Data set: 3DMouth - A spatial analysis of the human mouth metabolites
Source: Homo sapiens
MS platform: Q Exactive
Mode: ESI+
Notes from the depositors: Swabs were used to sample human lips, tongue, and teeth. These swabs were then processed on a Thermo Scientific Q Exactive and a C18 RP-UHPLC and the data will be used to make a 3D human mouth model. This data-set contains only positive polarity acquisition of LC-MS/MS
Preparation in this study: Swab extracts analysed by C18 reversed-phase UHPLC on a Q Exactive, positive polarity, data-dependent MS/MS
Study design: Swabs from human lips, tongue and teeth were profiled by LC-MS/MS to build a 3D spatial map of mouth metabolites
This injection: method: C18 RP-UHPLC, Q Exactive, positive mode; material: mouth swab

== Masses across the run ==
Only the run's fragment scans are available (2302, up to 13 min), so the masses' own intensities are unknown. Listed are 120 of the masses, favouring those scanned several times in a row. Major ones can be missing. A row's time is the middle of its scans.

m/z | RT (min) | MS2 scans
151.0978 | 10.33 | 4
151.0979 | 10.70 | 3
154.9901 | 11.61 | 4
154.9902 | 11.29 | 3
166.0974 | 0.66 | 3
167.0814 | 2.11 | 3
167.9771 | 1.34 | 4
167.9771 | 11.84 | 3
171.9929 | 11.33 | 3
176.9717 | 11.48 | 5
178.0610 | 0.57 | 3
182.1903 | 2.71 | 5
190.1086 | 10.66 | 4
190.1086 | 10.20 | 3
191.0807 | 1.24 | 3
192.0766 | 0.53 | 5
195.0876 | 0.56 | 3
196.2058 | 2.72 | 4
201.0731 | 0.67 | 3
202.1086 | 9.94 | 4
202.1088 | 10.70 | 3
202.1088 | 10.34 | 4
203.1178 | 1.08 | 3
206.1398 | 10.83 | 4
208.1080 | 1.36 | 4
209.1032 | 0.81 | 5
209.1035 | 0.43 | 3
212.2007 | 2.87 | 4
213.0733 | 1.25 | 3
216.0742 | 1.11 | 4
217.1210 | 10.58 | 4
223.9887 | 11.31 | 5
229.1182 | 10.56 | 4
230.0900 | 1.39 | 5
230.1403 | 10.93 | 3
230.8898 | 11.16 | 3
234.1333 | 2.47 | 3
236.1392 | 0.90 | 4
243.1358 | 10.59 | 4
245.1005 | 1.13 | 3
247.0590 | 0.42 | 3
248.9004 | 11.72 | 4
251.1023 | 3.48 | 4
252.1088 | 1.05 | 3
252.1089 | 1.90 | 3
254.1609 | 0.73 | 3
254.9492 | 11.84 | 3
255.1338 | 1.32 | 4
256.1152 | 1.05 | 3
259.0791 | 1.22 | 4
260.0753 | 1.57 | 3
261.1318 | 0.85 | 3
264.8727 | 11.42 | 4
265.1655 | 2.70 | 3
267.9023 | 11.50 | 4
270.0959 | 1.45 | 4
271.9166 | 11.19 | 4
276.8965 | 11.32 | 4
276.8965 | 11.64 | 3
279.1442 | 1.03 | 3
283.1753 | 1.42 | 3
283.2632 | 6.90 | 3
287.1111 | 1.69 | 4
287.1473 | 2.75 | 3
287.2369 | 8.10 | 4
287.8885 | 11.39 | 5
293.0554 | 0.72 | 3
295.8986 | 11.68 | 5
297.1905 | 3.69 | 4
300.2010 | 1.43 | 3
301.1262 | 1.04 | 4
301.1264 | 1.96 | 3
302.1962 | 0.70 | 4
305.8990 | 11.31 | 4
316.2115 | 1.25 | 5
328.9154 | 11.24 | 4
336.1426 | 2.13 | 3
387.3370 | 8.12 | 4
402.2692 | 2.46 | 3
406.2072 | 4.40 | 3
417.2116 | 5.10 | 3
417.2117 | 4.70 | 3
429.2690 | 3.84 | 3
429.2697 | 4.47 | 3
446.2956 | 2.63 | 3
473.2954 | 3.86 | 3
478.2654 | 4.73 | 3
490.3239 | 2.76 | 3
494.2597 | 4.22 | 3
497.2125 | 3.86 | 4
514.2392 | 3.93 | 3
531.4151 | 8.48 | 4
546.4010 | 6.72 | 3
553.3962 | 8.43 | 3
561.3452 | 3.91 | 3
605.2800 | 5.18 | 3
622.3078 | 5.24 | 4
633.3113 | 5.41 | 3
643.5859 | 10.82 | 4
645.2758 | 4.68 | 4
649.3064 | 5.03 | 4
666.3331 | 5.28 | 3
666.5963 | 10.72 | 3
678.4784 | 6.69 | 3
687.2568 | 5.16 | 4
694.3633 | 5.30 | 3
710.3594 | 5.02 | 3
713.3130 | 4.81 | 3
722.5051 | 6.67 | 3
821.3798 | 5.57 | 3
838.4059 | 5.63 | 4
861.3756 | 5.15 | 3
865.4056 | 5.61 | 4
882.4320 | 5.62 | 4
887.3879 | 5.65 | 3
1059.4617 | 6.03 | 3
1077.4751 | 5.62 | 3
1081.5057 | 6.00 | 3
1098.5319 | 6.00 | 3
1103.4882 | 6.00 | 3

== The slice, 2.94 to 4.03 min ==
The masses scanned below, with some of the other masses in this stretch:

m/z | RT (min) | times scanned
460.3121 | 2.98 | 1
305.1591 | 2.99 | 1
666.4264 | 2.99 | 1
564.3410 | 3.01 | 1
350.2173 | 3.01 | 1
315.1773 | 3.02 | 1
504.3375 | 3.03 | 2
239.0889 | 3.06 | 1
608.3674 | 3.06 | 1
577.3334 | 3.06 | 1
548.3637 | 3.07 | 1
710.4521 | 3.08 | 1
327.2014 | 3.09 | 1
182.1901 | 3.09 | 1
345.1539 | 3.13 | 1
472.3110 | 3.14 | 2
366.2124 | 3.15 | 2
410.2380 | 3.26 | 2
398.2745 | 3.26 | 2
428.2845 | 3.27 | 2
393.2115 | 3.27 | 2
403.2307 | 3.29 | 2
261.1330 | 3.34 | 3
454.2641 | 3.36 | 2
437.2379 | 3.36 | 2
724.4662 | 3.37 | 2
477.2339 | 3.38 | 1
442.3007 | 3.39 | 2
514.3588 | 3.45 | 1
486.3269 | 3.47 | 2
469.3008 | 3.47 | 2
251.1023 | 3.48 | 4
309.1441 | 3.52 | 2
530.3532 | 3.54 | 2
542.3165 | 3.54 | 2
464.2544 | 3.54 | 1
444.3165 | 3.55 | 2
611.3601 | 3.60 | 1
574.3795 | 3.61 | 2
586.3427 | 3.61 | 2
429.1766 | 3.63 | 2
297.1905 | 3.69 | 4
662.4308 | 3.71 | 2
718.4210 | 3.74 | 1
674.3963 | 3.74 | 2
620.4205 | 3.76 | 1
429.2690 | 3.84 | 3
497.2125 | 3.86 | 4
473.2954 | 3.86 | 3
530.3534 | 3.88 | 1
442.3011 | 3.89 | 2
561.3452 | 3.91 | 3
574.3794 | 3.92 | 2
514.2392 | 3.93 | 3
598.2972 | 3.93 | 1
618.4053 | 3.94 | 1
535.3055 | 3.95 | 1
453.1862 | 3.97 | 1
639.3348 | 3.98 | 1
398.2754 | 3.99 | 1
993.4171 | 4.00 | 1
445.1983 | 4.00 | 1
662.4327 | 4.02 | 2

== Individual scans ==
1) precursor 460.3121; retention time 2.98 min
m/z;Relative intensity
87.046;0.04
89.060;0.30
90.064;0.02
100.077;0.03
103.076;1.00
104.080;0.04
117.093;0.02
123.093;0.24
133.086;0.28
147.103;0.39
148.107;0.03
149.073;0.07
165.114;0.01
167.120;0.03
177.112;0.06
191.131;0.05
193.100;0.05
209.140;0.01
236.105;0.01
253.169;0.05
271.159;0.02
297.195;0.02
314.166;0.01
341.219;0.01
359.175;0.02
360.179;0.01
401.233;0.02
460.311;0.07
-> Tentatively COCCOCCOCCOCCOCCOCCOCCOCCOCCOC (C20H42O10, [M+NH4]+). Class: Organooxygen compounds.
Peak formulas, by exact mass:
  460.311 precursor
  193.100 C15H13+
  177.112 C8H17O4+
  147.103 C7H15O3+
  103.076 C5H11O2+
  89.060 C4H9O2+
Structure candidates for C20H42O10 [M+NH4]+, most likely first:
  COCCOCCOCCOCCOCCOCCOCCOCCOCCOC: 66%
  something else: 34%

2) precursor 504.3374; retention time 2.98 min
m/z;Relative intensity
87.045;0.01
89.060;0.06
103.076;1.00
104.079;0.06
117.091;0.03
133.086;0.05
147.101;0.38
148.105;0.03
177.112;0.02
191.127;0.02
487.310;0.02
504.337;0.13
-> Tentatively COCCOCCOCCOCCOCCOCCOCCOCCOCCOCCOC (C22H46O11, [M+NH4]+). Class: Organooxygen compounds.
Peak formulas, by exact mass:
  504.337 precursor
  147.101 C7H15O3+
  103.076 C5H11O2+
  89.060 C4H9O2+
Structure candidates for C22H46O11 [M+NH4]+, most likely first:
  COCCOCCOCCOCCOCCOCCOCCOCCOCCOCCOC: 61%
  something else: 39%

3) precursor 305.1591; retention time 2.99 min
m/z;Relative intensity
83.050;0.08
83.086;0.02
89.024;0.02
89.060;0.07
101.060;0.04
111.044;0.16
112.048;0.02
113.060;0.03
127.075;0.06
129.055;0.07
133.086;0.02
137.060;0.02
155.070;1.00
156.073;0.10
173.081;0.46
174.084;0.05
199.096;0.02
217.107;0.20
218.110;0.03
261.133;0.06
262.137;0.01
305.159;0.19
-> Ion C14H25O7+, likely [M+H]+ of C14H24O7; structure open.
Peak formulas, by exact mass:
  305.159 precursor
  261.133 C12H21O6+ loss of C2H4O
  217.107 C10H17O5+ loss of C4H8O2
  173.081 C8H13O4+ loss of C6H12O3
  129.055 C6H9O3+ loss of C8H16O4
  127.075 C7H11O2+ loss of C7H14O5
  111.044 C6H7O2+ loss of C8H18O5
  89.060 C4H9O2+
  83.050 C5H7O+
Structure candidates, most likely first:
  1,4,7,10,13-pentaoxacyclononadecane-14,19-dione, O=C1CCCCC(=O)OCCOCCOCCOCCO1 as [M+H]+: 37%
  bis[2-(2-hydroxyethoxy)ethyl] hexanedioate, O=C(CCCCC(=O)OCCOCCO)OCCOCCO as [M+H-H2O]+: 8%
  something else: 55%

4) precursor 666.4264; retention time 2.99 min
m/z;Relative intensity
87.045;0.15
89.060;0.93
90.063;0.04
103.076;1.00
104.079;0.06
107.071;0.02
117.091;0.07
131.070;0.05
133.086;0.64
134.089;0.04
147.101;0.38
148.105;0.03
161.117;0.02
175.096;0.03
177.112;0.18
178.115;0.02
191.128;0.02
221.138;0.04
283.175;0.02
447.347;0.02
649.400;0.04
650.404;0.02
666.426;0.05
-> [M+NH4]+ of C29H60O15, probably COCCOCCOCCOCCOCCOCCOCCOCCOCCOCCOCCOCCOCCOCCO.
Peak formulas, by exact mass:
  666.426 precursor
  649.400 C29H61O15+ loss of NH3
  177.112 C8H17O4+
  147.101 C7H15O3+ (*CCOCCOCCOC)
  131.070 C6H11O3+
  117.091 C6H13O2+
  103.076 C5H11O2+ (*CCOCCOC)
  89.060 C4H9O2+
  87.045 C4H7O2+
Structure candidates for C29H60O15 [M+NH4]+, most likely first:
  COCCOCCOCCOCCOCCOCCOCCOCCOCCOCCOCCOCCOCCOCCO: 72%
  something else: 28%

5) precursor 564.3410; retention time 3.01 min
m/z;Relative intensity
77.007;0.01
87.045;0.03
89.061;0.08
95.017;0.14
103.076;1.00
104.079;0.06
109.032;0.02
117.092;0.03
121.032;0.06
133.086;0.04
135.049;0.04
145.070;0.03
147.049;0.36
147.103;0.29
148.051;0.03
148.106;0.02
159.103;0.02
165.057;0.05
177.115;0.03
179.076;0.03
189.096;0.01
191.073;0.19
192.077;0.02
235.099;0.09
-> Tentative composition C24H54NO11S+.
Peak formulas, by exact mass:
  191.073 C8H15O3S+
  165.057 C6H13O3S+
  147.103 C7H15O3+
  147.049 C6H11O2S+
  135.049 C5H11O2S+
  121.032 C4H9O2S+
  103.076 C5H11O2+
  95.017 C2H7O2S+
  89.061 C4H9O2+

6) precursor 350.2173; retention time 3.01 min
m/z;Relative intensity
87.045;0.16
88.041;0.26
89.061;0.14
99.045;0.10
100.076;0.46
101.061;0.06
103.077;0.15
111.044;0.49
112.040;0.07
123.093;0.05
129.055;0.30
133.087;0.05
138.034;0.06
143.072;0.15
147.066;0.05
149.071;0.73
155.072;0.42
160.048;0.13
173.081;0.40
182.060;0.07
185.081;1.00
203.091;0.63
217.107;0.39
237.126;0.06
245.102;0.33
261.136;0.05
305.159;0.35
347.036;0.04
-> Losses from the precursor: C2H7N to 305.159. Small ions: 112.040 C5H6NO2+, 103.077 C5H11O2+, 89.061 C4H9O2+, 88.041 C3H6NO2+, 87.045 C4H7O2+.

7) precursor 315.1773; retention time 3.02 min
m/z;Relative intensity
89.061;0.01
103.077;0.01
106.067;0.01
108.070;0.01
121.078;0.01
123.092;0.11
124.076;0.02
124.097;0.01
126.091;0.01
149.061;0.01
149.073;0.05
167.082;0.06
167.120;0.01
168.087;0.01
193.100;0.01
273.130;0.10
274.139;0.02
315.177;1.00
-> Composition C14H28NaO6+; not identified further. This ion alone may not settle the call.

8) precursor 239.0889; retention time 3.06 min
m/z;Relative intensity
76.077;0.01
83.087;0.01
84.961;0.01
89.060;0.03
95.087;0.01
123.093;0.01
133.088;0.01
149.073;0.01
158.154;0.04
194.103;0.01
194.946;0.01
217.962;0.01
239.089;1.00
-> Composition C10H16NaO5+; not identified further. This ion alone may not settle the call.

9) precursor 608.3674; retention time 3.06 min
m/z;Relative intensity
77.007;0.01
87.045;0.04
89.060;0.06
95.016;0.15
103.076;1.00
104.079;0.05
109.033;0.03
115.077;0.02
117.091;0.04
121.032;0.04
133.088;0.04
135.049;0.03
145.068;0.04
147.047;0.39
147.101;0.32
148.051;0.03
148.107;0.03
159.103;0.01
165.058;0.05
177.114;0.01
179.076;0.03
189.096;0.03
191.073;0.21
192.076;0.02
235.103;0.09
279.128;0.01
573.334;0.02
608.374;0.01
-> Tentative composition C26H58NO12S+.
Peak formulas, by exact mass:
  608.374 precursor
  191.073 C8H15O3S+
  165.058 C6H13O3S+
  147.101 C7H15O3+
  147.047 C6H11O2S+
  121.032 C4H9O2S+
  117.091 C6H13O2+
  103.076 C5H11O2+
  95.016 C2H7O2S+
  89.060 C4H9O2+
  87.045 C4H7O2+

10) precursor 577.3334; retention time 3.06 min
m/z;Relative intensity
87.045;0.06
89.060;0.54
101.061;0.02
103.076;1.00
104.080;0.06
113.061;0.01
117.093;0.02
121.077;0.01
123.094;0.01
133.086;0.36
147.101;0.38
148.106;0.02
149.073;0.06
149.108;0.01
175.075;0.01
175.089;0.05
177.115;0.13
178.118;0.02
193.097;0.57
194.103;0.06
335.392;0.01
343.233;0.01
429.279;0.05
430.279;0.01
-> Small ions: 89.060 C4H9O2+, 87.045 C4H7O2+. Possible markers: 89.060 (polyethylene glycol unit). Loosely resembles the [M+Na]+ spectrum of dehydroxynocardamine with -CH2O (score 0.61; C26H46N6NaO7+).

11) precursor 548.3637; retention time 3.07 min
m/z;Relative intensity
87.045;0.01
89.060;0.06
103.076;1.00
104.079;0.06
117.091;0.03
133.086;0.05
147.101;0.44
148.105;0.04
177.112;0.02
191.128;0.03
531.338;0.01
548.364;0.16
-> Tentatively COCCOCCOCCOCCOCCOCCOCCOCCOCCOCCOCCOC (C24H50O12, [M+NH4]+). Class: Organooxygen compounds.
Peak formulas, by exact mass:
  548.364 precursor
  147.101 C7H15O3+
  103.076 C5H11O2+
  89.060 C4H9O2+
Structure candidates for C24H50O12 [M+NH4]+, most likely first:
  COCCOCCOCCOCCOCCOCCOCCOCCOCCOCCOCCOC: 56%
  something else: 44%

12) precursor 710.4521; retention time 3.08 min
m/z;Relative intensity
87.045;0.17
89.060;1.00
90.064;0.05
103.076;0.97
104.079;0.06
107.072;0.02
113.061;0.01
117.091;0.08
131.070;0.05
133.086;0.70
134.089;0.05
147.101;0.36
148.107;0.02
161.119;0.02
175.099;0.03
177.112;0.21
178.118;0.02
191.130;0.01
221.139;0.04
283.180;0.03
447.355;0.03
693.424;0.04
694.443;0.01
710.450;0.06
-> Tentatively COCCOCCOCCOCCOCCOCCOCCOCCOCCOCCOCCOCCOCCOCCOCCO (C31H64O16, [M+NH4]+). Class: Organooxygen compounds.
Peak formulas, by exact mass:
  710.450 precursor
  221.139 C10H21O5+
  177.112 C8H17O4+
  147.101 C7H15O3+
  131.070 C6H11O3+
  117.091 C6H13O2+
  103.076 C5H11O2+
  89.060 C4H9O2+
  87.045 C4H7O2+
Structure candidates for C31H64O16 [M+NH4]+, most likely first:
  COCCOCCOCCOCCOCCOCCOCCOCCOCCOCCOCCOCCOCCOCCOCCO: 62%
  something else: 38%

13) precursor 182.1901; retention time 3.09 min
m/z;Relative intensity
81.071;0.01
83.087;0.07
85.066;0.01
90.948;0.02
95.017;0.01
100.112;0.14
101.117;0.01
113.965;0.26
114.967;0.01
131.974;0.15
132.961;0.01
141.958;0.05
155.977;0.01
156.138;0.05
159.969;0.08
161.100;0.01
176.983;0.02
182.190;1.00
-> Composition C12H24N+; not identified further.

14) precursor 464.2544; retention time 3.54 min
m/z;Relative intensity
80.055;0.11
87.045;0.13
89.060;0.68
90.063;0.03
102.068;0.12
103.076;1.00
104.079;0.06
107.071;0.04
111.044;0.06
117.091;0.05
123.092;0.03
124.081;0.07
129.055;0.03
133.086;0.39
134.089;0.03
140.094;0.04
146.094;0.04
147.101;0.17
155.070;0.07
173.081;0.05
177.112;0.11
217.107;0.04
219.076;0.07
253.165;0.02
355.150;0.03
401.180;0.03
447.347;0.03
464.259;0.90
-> Small ions: 89.060 C4H9O2+, 87.045 C4H7O2+. Possible markers: 89.060 (polyethylene glycol unit).

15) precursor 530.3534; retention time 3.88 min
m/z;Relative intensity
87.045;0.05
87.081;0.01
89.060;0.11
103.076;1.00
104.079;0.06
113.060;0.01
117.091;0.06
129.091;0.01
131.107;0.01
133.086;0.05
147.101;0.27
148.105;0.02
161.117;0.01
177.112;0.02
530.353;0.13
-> Tentatively C=CCOCCOCCOCCOCCOCCOCCOCCOCCOCCOCCOC (C24H48O11, [M+NH4]+). Class: Organooxygen compounds.
Peak formulas, by exact mass:
  530.353 precursor
  147.101 C7H15O3+
  117.091 C6H13O2+
  103.076 C5H11O2+
  89.060 C4H9O2+
  87.045 C4H7O2+
Structure candidates for C24H48O11 [M+NH4]+, most likely first:
  C=CCOCCOCCOCCOCCOCCOCCOCCOCCOCCOCCOC: 55%
  C=COCCCOCCOCCOCCOCCOCCOCCOCCOCCOCCOC: 3%
  something else: 42%

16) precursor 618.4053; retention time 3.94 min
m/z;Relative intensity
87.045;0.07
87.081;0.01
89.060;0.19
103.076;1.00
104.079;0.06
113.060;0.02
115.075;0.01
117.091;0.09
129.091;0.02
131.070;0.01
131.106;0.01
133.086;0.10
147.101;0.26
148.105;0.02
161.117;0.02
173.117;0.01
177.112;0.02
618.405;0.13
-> Tentatively C=CCOCCOCCOCCOCCOCCOCCOCCOCCOCCOCCOCCOCCOC (C28H56O13, [M+NH4]+).
Peak formulas, by exact mass:
  618.405 precursor
  147.101 C7H15O3+
  117.091 C6H13O2+
  103.076 C5H11O2+
  89.060 C4H9O2+
  87.045 C4H7O2+
Structure candidates for C28H56O13 [M+NH4]+, most likely first:
  C=CCOCCOCCOCCOCCOCCOCCOCCOCCOCCOCCOCCOCCOC: 56%
  COCCOCCOCCOCCOCCOCCOCCOCCOCCOCCOCCOC1CCCCO1: 5%
  C=COCCCOCCOCCOCCOCCOCCOCCOCCOCCOCCOCCOCCOC: 3%
  something else: 36%

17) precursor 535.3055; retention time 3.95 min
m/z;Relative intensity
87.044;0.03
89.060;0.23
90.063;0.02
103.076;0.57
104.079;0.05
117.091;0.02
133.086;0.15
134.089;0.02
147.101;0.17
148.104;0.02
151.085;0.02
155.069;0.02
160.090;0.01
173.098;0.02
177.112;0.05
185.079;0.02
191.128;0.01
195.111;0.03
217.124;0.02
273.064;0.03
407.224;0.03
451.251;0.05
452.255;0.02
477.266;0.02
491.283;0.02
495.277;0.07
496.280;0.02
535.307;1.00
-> Appears at about the same time as scan 15, and together they fit one molecule, C24H48O11, as [M+NH4]+ there and [M+Na]+ here. So this ion is probably C24H48NaO11+.
Peak formulas, by exact mass:
  535.307 precursor
  407.224 C17H36NaO9+ loss of C7H12O2
  177.112 C8H17O4+
  173.098 C12H13O+
  147.101 C7H15O3+
  117.091 C6H13O2+
  103.076 C5H11O2+
  89.060 C4H9O2+
  87.044 C4H7O2+

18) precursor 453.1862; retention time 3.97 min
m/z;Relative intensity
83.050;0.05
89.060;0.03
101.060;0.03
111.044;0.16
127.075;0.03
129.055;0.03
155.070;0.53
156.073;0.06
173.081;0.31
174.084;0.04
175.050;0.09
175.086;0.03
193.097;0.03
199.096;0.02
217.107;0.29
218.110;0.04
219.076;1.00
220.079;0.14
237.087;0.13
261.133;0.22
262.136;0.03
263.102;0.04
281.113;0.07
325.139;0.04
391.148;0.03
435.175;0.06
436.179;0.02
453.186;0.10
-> Candidate ion formulas, none certain: C25H29N2O4S+, score 0.15.

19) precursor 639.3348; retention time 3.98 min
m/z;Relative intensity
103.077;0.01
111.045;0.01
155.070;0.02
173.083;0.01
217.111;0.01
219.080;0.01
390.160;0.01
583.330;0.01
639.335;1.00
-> Appears at about the same time as scan 16, and the two masses fit one molecule, C28H56O13, as [M+NH4]+ there and [M+K]+ here. So this ion is probably C28H56KO13+.

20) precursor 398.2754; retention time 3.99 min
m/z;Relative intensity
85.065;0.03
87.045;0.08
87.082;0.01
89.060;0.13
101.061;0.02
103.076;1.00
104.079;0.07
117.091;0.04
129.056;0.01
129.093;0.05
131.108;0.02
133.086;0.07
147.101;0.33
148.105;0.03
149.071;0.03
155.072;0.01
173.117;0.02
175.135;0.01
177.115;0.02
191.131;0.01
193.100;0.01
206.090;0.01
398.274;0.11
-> Tentatively C=CCOCCOCCOCCOCCOCCOCCOCCOC (C18H36O8, [M+NH4]+). Class: Organooxygen compounds.
Peak formulas, by exact mass:
  398.274 precursor
  147.101 C7H15O3+
  129.093 C7H13O2+
  103.076 C5H11O2+
  89.060 C4H9O2+
  87.045 C4H7O2+
Structure candidates for C18H36O8 [M+NH4]+, most likely first:
  C=CCOCCOCCOCCOCCOCCOCCOCCOC: 68%
  something else: 32%

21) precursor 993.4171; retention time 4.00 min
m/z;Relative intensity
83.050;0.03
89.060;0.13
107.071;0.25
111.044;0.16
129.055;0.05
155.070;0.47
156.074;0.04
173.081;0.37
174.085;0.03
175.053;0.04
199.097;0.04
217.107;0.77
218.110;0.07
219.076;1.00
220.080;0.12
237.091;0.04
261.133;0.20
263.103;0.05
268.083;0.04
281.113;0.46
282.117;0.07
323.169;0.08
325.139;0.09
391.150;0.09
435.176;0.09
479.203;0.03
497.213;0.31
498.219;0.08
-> Small ions: 107.071 C4H11O3+, 89.060 C4H9O2+.

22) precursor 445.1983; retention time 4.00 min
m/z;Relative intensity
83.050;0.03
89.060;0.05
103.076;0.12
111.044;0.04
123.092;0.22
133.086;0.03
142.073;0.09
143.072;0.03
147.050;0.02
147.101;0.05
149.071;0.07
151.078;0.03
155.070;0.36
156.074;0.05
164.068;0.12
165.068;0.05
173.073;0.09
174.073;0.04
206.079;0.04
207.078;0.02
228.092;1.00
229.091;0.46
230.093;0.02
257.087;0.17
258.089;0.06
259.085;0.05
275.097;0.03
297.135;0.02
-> Small ions: 89.060 C4H9O2+.

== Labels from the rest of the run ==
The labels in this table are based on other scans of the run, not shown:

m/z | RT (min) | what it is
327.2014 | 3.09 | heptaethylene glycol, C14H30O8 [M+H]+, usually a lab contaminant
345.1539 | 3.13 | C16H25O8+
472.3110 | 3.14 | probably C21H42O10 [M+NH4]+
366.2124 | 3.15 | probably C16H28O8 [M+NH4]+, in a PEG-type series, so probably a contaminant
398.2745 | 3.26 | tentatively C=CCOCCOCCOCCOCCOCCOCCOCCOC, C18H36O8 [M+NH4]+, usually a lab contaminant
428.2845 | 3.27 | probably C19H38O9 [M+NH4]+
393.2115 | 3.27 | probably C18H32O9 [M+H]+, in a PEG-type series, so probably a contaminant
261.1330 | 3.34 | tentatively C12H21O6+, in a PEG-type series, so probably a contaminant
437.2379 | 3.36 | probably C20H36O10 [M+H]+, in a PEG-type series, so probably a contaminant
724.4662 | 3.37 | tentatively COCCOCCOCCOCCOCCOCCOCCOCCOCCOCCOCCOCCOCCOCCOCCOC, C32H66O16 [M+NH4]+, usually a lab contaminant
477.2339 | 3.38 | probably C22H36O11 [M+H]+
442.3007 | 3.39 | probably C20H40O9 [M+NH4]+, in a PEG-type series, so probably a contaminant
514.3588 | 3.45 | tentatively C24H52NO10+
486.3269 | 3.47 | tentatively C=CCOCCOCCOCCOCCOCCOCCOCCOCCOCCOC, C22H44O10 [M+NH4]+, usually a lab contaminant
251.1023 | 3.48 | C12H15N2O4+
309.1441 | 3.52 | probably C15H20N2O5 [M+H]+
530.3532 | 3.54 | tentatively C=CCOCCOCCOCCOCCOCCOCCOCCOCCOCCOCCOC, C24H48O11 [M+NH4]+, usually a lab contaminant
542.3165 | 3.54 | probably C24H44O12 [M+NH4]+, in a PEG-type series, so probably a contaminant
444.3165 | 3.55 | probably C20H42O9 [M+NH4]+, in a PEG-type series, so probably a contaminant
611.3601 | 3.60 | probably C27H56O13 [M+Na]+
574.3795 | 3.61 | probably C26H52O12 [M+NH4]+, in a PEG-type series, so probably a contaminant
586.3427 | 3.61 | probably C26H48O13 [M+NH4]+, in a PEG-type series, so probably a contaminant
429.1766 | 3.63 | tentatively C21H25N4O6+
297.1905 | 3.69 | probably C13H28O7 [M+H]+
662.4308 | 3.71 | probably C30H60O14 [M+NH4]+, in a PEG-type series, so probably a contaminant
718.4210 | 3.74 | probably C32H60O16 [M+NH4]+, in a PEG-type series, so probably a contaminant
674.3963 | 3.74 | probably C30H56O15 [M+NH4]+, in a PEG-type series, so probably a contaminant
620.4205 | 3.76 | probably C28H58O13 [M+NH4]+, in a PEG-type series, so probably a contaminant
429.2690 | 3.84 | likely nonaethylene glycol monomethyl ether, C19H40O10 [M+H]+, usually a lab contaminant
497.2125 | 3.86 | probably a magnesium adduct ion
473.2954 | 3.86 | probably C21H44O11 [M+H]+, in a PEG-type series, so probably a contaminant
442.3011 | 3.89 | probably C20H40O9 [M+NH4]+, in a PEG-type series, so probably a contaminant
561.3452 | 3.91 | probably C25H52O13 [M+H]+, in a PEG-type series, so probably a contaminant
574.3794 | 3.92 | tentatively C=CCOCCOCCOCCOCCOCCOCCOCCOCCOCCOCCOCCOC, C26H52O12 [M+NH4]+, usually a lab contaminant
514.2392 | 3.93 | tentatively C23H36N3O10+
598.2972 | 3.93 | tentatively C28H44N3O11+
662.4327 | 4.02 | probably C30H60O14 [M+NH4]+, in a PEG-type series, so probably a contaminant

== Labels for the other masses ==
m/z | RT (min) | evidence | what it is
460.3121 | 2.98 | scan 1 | tentatively COCCOCCOCCOCCOCCOCCOCCOCCOCCOC, C20H42O10 [M+NH4]+, usually a lab contaminant
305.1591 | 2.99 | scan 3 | probably C14H24O7 [M+H]+, in a PEG-type series, so probably a contaminant
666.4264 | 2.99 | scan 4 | likely COCCOCCOCCOCCOCCOCCOCCOCCOCCOCCOCCOCCOCCOCCO, C29H60O15 [M+NH4]+, usually a lab contaminant
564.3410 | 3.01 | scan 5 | tentatively C24H54NO11S+
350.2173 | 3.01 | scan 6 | unassigned
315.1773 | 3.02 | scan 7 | probably C14H28NaO6+
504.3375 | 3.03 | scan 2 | tentatively COCCOCCOCCOCCOCCOCCOCCOCCOCCOCCOC, C22H46O11 [M+NH4]+, usually a lab contaminant
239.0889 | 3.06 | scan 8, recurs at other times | probably C10H16NaO5+ (perhaps background, or a peak's tail)
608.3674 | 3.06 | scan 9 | tentatively C26H58NO12S+
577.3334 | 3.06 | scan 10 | unassigned
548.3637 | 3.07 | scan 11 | tentatively COCCOCCOCCOCCOCCOCCOCCOCCOCCOCCOCCOC, C24H50O12 [M+NH4]+, usually a lab contaminant
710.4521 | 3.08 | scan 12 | tentatively COCCOCCOCCOCCOCCOCCOCCOCCOCCOCCOCCOCCOCCOCCOCCO, C31H64O16 [M+NH4]+, usually a lab contaminant
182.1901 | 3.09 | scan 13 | probably C12H24N+
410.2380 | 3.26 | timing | probably [M+NH4]+ of the molecule that gives 393.2115 (C18H32O9), in a PEG-type series, so probably a contaminant
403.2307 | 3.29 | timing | probably [M+Na]+ of the molecule that gives 398.2745 (tentatively C=CCOCCOCCOCCOCCOCCOCCOCCOC), usually a lab contaminant
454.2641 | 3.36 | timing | probably [M+NH4]+ of the molecule that gives 437.2379 (C20H36O10), in a PEG-type series, so probably a contaminant
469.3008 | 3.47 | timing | probably [M+H]+ of the molecule that gives 486.3269 (tentatively C=CCOCCOCCOCCOCCOCCOCCOCCOCCOCCOC), usually a lab contaminant
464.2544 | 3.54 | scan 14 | unassigned
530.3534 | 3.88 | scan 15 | tentatively C=CCOCCOCCOCCOCCOCCOCCOCCOCCOCCOCCOC, C24H48O11 [M+NH4]+, usually a lab contaminant
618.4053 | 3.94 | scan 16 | tentatively C=CCOCCOCCOCCOCCOCCOCCOCCOCCOCCOCCOCCOCCOC, C28H56O13 [M+NH4]+, usually a lab contaminant
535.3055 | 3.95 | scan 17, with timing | probably [M+Na]+ of the molecule that gives 530.3534 (tentatively C=CCOCCOCCOCCOCCOCCOCCOCCOCCOCCOCCOC), usually a lab contaminant
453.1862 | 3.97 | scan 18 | unassigned
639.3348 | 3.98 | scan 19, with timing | probably [M+K]+ of the molecule that gives 618.4053 (tentatively C=CCOCCOCCOCCOCCOCCOCCOCCOCCOCCOCCOCCOCCOC), usually a lab contaminant
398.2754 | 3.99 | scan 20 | tentatively C=CCOCCOCCOCCOCCOCCOCCOCCOC, C18H36O8 [M+NH4]+, usually a lab contaminant
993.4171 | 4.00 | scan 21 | unassigned
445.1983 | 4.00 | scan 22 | unassigned

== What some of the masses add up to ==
- At 3.26 min, 2 masses probably come from one molecule, tentatively C=CCOCCOCCOCCOCCOCCOCCOCCOC (C18H36O8), usually a lab contaminant: 398.2745 [M+NH4]+ and 403.2307 [M+Na]+.
- At 3.27 min, 2 masses probably come from one molecule, C18H32O9, in a PEG-type series, so probably a contaminant: 393.2115 [M+H]+ and 410.2380 [M+NH4]+.
- At 3.36 min, 2 masses probably come from one molecule, C20H36O10, in a PEG-type series, so probably a contaminant: 437.2379 [M+H]+ and 454.2641 [M+NH4]+.
- At 3.47 min, 2 masses probably come from one molecule, tentatively C=CCOCCOCCOCCOCCOCCOCCOCCOCCOCCOC (C22H44O10), usually a lab contaminant: 486.3269 [M+NH4]+ and 469.3008 [M+H]+.
- At 3.88 min, 2 masses probably come from one molecule, tentatively C=CCOCCOCCOCCOCCOCCOCCOCCOCCOCCOCCOC (C24H48O11), usually a lab contaminant: 530.3534 [M+NH4]+ and 535.3055 [M+Na]+.
- At 3.94 min, 2 masses probably come from one molecule, tentatively C=CCOCCOCCOCCOCCOCCOCCOCCOCCOCCOCCOCCOCCOC (C28H56O13), usually a lab contaminant: 618.4053 [M+NH4]+ and 639.3348 [M+K]+.